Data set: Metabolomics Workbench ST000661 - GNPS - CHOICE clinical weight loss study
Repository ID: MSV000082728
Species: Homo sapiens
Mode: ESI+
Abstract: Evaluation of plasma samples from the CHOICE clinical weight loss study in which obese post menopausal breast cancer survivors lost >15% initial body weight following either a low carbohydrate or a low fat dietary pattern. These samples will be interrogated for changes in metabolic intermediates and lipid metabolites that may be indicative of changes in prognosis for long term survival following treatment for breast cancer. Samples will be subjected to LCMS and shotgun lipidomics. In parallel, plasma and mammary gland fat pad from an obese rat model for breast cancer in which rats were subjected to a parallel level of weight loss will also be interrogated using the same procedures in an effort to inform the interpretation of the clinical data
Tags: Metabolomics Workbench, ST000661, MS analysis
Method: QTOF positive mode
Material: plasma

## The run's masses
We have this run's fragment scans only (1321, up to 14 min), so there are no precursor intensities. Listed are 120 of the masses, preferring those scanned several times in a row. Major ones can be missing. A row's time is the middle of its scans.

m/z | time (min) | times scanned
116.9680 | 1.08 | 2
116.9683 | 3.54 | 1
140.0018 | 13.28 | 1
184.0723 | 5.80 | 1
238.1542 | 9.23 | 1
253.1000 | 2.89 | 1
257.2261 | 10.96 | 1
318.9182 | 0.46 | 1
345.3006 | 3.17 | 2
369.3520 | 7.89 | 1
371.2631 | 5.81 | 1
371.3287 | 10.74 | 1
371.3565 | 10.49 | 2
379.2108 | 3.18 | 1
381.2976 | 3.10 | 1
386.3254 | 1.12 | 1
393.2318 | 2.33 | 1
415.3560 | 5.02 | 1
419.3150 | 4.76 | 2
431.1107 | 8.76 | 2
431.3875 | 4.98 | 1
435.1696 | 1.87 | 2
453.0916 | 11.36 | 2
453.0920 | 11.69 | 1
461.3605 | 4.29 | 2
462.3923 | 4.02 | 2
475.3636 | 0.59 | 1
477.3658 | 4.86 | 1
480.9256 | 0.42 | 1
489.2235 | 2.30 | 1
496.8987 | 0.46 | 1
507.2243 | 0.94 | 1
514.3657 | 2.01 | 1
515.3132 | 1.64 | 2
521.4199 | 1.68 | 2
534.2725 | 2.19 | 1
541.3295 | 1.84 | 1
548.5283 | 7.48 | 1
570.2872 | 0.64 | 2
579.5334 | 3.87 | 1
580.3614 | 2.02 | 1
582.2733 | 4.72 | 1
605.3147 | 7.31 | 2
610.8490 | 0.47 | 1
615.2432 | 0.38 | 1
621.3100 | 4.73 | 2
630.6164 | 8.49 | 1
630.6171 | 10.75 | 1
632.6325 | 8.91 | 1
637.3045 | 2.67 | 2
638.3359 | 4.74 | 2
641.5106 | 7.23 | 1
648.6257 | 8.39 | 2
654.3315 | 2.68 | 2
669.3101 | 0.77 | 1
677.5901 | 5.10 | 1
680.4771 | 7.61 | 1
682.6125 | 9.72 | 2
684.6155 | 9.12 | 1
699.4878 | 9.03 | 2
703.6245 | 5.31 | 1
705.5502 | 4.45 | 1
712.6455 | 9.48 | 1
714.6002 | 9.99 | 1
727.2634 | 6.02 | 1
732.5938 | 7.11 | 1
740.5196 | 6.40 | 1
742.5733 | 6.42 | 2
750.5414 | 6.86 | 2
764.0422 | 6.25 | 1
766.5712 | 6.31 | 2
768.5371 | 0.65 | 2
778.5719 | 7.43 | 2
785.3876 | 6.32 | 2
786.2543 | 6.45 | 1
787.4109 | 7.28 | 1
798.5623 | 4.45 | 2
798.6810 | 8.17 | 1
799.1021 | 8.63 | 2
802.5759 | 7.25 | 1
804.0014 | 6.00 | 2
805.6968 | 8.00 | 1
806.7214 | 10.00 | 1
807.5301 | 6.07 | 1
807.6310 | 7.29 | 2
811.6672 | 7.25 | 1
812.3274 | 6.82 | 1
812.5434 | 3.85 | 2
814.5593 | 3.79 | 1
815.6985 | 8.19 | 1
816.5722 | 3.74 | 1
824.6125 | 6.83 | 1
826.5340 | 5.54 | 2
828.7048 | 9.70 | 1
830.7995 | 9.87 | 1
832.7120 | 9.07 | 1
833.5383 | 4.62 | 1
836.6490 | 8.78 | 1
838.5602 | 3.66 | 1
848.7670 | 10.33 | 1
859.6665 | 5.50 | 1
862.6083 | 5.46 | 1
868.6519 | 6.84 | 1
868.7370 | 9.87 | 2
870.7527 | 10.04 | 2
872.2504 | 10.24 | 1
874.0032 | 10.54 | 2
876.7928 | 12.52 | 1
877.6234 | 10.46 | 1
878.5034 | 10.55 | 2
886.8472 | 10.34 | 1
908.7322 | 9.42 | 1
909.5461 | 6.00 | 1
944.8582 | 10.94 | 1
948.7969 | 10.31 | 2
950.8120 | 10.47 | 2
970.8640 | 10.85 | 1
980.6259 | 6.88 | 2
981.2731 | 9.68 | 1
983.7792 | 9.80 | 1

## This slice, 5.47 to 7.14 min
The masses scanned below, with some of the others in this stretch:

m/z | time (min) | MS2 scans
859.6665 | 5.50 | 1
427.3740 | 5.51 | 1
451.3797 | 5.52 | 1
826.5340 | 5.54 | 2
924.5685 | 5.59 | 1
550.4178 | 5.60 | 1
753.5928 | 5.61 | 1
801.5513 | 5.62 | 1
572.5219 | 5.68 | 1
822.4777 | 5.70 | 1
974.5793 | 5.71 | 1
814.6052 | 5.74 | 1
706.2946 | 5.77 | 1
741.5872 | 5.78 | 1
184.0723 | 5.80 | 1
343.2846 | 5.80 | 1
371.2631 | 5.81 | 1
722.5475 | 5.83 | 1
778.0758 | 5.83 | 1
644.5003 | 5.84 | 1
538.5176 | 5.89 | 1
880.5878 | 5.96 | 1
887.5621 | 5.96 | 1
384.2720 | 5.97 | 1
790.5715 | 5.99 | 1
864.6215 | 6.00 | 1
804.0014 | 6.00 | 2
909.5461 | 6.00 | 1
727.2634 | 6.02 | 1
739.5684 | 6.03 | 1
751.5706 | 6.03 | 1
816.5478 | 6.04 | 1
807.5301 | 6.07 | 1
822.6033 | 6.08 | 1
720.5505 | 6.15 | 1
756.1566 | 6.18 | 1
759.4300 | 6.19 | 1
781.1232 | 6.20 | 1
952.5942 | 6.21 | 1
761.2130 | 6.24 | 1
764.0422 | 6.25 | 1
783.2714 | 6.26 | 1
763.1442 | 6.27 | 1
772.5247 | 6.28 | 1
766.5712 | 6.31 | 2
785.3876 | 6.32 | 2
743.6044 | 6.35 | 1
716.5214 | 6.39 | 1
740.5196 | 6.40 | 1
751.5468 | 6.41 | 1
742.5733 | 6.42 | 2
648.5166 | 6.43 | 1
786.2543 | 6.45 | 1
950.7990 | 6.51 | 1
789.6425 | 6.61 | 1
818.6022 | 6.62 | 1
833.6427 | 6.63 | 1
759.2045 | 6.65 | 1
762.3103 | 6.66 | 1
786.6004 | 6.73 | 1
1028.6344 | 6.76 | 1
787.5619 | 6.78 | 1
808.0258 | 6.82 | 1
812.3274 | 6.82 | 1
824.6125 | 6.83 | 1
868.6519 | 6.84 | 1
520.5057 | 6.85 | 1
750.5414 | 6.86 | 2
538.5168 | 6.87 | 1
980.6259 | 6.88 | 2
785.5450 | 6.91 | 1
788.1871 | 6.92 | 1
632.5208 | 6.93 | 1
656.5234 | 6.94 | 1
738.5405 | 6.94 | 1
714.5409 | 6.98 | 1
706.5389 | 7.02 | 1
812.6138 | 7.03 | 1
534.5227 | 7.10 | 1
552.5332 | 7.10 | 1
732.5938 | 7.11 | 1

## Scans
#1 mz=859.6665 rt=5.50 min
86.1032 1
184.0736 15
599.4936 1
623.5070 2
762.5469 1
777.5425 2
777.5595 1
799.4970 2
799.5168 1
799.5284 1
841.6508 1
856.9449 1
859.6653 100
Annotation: Best ion formula, uncertain: C51H92N2O6P+. A better scan would help confirm this.

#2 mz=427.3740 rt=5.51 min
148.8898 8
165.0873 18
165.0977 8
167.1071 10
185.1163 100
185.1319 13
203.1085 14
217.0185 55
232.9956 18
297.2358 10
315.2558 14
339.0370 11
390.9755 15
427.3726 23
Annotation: The ion is C26H51O4+. A better scan would help confirm this.

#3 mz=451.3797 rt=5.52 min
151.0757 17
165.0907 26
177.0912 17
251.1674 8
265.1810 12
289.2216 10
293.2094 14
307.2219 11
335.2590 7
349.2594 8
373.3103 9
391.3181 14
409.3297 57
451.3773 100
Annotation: Formula candidates: C28H51O4+ 0.19. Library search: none.

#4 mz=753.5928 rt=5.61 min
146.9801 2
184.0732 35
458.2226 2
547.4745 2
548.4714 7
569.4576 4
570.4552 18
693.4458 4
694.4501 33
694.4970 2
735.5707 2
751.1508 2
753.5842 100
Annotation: C43H82N2O6P+; most likely C43H81N2O6P as [M+H]+. No structure assigned.

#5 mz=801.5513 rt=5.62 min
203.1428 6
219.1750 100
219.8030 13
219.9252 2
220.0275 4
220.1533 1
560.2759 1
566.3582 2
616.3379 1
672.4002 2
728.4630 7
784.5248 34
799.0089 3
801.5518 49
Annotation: Neutral losses: NH3 to 784.5248. Fragments: 784.5248 C48H70N3O6+, 728.4630 C44H62N3O6+, 219.1750 C15H23O+. [M+NH4]+ of C48H69N3O6; best candidate, uncertain: Irganox 3114, CC(C)(C)c1cc(Cn2c(=O)n(Cc3cc(C(C)(C)C)c(O)c(C(C)(C)C)c3)c(=O)n(Cc3cc(C(C)(C)C)c(O)c(C(C)(C)C)c3)c2=O)cc(C(C)(C)C)c1O.
Candidates for C48H69N3O6 [M+NH4]+, with the chance of each:
  Irganox 3114, CC(C)(C)c1cc(Cn2c(=O)n(Cc3cc(C(C)(C)C)c(O)c(C(C)(C)C)c3)c(=O)n(Cc3cc(C(C)(C)C)c(O)c(C(C)(C)C)c3)c2=O)cc(C(C)(C)C)c1O, p=0.66
  other, p=0.34

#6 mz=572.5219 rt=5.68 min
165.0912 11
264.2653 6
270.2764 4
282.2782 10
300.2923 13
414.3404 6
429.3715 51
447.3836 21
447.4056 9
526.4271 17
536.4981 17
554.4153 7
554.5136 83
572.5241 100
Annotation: Neutral losses: H2O to 554.5136. Best ion formula, uncertain: C34H70NO5+.

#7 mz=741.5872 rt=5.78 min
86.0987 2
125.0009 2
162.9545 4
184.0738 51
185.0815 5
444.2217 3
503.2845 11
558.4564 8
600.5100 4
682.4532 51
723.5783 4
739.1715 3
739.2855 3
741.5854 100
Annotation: Assigned product ions: 723.5783 C42H80N2O5P+, 600.5100 C35H71NO4P+, 184.0738 C5H15NO4P+, 162.9545 C2N2O5P+. Best ion formula, uncertain: C42H82N2O6P+.

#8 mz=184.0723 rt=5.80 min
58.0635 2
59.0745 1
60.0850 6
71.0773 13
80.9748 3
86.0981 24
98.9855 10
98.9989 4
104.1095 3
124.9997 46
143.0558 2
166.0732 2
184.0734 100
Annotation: Neutral losses: C3H9N to 124.9997. The ion is C5H15NO4P+. A better scan would help confirm this.

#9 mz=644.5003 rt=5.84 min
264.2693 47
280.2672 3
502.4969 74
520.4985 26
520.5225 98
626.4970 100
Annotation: Assigned product ions: 502.4969 C34H64NO+, 264.2693 C18H34N+. Best ion formula, uncertain: C36H71NO6P+.

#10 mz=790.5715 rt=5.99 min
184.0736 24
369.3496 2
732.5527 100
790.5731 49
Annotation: Best ion formula, uncertain: C46H81NO7P+. A better scan would help confirm this. Much of the strong signal is not assigned to this ion.

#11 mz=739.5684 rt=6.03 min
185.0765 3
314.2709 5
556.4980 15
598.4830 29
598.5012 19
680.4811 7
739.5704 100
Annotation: C40H81N2NaO6P+; most likely C40H81N2O6P as [M+Na]+. No structure assigned. A better scan would help confirm this.

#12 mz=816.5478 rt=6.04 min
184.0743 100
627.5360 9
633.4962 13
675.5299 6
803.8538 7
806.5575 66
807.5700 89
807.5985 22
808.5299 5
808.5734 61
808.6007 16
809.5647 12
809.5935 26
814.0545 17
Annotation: The ion is C47H79NO8P+. A better scan would help confirm this.

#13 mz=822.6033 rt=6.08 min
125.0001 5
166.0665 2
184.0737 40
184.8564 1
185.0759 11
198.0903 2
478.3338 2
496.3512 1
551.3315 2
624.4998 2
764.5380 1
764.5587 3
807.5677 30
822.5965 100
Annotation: Best ion formula, uncertain: C47H85NO8P+.

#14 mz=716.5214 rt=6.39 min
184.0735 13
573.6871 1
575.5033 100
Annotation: Neutral losses: C2H8NO4P to 575.5033. Assigned product ions: 575.5033 C37H67O4+, 184.0735 C5H15NO4P+. Best ion formula, uncertain: C39H75NO8P+. Likely class: Glycerophospholipids.

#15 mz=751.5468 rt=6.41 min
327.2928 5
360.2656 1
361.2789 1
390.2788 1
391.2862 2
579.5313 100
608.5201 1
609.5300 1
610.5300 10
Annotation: Best ion formula, uncertain: C40H80O10P+.

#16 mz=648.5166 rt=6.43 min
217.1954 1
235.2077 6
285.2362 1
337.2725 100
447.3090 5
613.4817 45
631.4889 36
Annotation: Neutral losses: H2O + NH3 to 613.4817. Assigned ions: 613.4817 C39H65O5+, 447.3090 C27H43O5+, 337.2725 C21H37O3+, 235.2077 C16H27O+. Best ion formula, uncertain: C39H70NO6+.

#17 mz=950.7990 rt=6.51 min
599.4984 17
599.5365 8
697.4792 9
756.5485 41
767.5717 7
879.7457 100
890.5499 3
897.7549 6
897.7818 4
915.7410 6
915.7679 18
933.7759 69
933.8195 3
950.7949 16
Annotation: Neutral losses: NH3 to 933.7759, H2O + NH3 to 915.7679. Best ion formula, uncertain: C57H108NO9+.

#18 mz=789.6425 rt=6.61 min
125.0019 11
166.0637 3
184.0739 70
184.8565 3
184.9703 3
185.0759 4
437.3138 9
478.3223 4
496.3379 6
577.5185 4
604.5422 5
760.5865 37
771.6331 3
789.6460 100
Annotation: Best ion formula, uncertain: C44H90N2O7P+. A better scan would help confirm this.

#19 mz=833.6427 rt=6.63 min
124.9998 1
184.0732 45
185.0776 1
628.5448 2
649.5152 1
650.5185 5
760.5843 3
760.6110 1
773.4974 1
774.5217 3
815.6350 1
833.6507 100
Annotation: Peaks explained: 628.5448 C37H75NO4P+, 184.0732 C5H15NO4P+. Tentatively the lipid SM 44:6;O2 (C49H89N2O6P, [M+H]+).

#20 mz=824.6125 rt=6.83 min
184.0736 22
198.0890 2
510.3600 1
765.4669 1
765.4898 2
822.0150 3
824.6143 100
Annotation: The ion is C47H87NO8P+.

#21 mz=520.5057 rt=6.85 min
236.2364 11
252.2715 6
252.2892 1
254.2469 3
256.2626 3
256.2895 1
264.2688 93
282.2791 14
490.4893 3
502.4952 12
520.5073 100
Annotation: The ion is C34H66NO2+. Likely class: Sphingolipids.

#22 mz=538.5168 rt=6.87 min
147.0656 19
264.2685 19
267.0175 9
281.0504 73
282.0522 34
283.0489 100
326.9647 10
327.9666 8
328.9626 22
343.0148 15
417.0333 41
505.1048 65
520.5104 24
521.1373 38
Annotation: Neutral losses: H2O to 520.5104. The ion is C34H68NO3+. Much of the strong signal is not assigned to this ion.

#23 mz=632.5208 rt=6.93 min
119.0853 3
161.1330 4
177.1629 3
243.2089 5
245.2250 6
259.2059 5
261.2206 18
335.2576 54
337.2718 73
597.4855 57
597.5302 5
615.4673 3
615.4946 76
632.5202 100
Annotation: Ion C37H71NNaO5+; neutral C37H71NO5, RDBE 3; structure open.

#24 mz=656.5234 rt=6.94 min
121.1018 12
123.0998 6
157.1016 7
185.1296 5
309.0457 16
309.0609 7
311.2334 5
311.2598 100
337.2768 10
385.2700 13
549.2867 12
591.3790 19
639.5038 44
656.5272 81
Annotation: Best ion formula, uncertain: C41H70NO5+.

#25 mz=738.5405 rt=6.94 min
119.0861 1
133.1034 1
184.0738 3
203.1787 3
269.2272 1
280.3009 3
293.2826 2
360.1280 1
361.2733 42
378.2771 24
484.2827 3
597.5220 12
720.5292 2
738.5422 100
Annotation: The ion is C42H77NO7P+.

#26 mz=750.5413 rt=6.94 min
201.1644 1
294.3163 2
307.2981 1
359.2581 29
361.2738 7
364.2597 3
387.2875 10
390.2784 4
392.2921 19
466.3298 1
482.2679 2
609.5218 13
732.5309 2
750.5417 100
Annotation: Lipid PE O-38:6 (C43H76NO7P, [M+H]+); chains and positions are not fixed.

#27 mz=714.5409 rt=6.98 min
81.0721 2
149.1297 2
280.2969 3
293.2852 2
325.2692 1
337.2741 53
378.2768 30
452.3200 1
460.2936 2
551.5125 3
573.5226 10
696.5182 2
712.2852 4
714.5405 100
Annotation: Neutral losses: C2H8NO4P to 573.5226. Best ion formula, uncertain: C40H77NO7P+.

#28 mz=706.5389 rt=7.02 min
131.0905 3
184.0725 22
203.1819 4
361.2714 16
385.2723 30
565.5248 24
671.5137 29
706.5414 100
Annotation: Precursor ion composition C38H77NO8P+; no structure assigned.

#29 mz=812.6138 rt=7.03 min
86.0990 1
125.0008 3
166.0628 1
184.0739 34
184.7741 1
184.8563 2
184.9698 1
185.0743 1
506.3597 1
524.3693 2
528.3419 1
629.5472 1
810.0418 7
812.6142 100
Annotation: Assigned ions: 524.3693 C26H55NO7P+, 184.0739 C5H15NO4P+, 125.0008 C2H6O4P+. PC 38:3, C46H86NO8P, [M+H]+; phosphatidylcholine by its class-specific fragments.

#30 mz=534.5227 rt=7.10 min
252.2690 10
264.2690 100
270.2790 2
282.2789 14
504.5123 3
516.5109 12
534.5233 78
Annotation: The ion is C35H68NO2+.

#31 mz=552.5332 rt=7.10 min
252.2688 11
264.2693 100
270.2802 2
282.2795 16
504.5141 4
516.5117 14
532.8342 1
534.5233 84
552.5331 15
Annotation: Lipid: Cer 18:1;O2/17:0 (C35H69NO3, [M+H]+). Double-bond positions are not determined.

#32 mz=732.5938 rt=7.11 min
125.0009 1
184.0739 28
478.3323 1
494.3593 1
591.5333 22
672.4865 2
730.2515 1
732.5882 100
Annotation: C41H83NO7P+; most likely C41H82NO7P as [M+H]+. No structure assigned.

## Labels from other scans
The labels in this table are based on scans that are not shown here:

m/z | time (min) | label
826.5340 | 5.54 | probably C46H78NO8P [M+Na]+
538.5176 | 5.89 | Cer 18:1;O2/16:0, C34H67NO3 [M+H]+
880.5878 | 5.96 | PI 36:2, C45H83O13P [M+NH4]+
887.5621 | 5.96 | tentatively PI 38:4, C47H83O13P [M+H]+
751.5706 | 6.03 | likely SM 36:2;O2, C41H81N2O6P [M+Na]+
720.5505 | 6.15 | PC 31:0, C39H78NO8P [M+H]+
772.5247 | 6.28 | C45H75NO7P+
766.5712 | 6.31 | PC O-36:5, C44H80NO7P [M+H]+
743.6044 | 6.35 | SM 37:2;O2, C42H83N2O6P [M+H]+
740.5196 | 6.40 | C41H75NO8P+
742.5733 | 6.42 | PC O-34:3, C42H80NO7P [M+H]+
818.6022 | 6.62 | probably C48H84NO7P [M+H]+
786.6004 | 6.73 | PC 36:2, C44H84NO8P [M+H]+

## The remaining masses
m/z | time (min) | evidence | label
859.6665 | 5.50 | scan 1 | tentatively C51H92N2O6P+
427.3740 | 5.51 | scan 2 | probably C26H51O4+
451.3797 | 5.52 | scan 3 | not assigned
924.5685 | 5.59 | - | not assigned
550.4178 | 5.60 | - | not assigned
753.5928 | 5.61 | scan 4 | probably C43H81N2O6P [M+H]+
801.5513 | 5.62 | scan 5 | tentatively Irganox 3114, C48H69N3O6 [M+NH4]+, usually a lab contaminant
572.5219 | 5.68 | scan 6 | tentatively C34H70NO5+
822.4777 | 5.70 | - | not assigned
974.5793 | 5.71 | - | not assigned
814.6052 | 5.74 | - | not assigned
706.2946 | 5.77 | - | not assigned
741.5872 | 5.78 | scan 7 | tentatively C42H82N2O6P+
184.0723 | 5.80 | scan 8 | probably C5H15NO4P+
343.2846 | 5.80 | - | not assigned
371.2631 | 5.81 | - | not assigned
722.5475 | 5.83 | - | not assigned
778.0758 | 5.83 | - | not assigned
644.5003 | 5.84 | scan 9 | tentatively C36H71NO6P+
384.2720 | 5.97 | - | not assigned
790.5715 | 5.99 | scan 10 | tentatively C46H81NO7P+ (the spectrum may be mixed)
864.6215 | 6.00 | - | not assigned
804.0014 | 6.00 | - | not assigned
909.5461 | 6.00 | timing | probably [M+Na]+ of the molecule that gives 887.5621 (tentatively PI 38:4)
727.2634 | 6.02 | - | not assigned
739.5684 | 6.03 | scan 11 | probably C40H81N2O6P [M+Na]+
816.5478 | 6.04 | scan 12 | probably C47H79NO8P+
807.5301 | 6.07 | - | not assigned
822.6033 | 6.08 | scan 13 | tentatively C47H85NO8P+
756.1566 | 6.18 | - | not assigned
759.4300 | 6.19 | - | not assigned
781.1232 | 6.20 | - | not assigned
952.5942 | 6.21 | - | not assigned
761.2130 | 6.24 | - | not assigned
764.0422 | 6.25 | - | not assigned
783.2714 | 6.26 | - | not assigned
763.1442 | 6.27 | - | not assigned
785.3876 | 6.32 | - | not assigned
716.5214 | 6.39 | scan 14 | tentatively C39H75NO8P+
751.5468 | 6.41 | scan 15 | tentatively C40H80O10P+
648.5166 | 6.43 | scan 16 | tentatively C39H70NO6+
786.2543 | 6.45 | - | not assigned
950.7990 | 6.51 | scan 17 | tentatively C57H108NO9+
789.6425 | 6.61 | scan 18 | tentatively C44H90N2O7P+
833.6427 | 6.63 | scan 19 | tentatively SM 44:6;O2, C49H89N2O6P [M+H]+
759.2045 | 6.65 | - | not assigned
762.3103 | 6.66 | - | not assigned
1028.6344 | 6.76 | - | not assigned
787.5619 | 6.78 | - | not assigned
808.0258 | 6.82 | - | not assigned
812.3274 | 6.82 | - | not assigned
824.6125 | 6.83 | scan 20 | C47H87NO8P+
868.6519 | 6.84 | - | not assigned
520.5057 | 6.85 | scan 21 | C34H66NO2+
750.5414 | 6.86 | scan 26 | PE O-38:6, C43H76NO7P [M+H]+
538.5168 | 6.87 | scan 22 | probably C34H68NO3+ (the spectrum may be mixed)
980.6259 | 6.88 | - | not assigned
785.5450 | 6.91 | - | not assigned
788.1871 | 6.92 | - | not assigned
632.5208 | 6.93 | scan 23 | C37H71NNaO5+
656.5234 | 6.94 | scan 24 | tentatively C41H70NO5+
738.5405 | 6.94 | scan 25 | C42H77NO7P+
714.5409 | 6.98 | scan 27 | tentatively C40H77NO7P+
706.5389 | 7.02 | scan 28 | C38H77NO8P+
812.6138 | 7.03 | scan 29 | PC 38:3, C46H86NO8P [M+H]+
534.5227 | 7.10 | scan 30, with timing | probably [M+H-H2O]+ of the molecule that gives 552.5332 (Cer 18:1;O2/17:0)
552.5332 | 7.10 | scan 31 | Cer 18:1;O2/17:0, C35H69NO3 [M+H]+
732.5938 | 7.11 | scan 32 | probably C41H82NO7P [M+H]+

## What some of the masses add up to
- At 5.96 min, 2 masses probably come from one molecule, tentatively PI 38:4 (C47H83O13P): 887.5621 [M+H]+ and 909.5461 [M+Na]+.
- At 7.10 min, 2 masses probably come from one molecule, Cer 18:1;O2/17:0 (C35H69NO3): 552.5332 [M+H]+ and 534.5227 [M+H-H2O]+.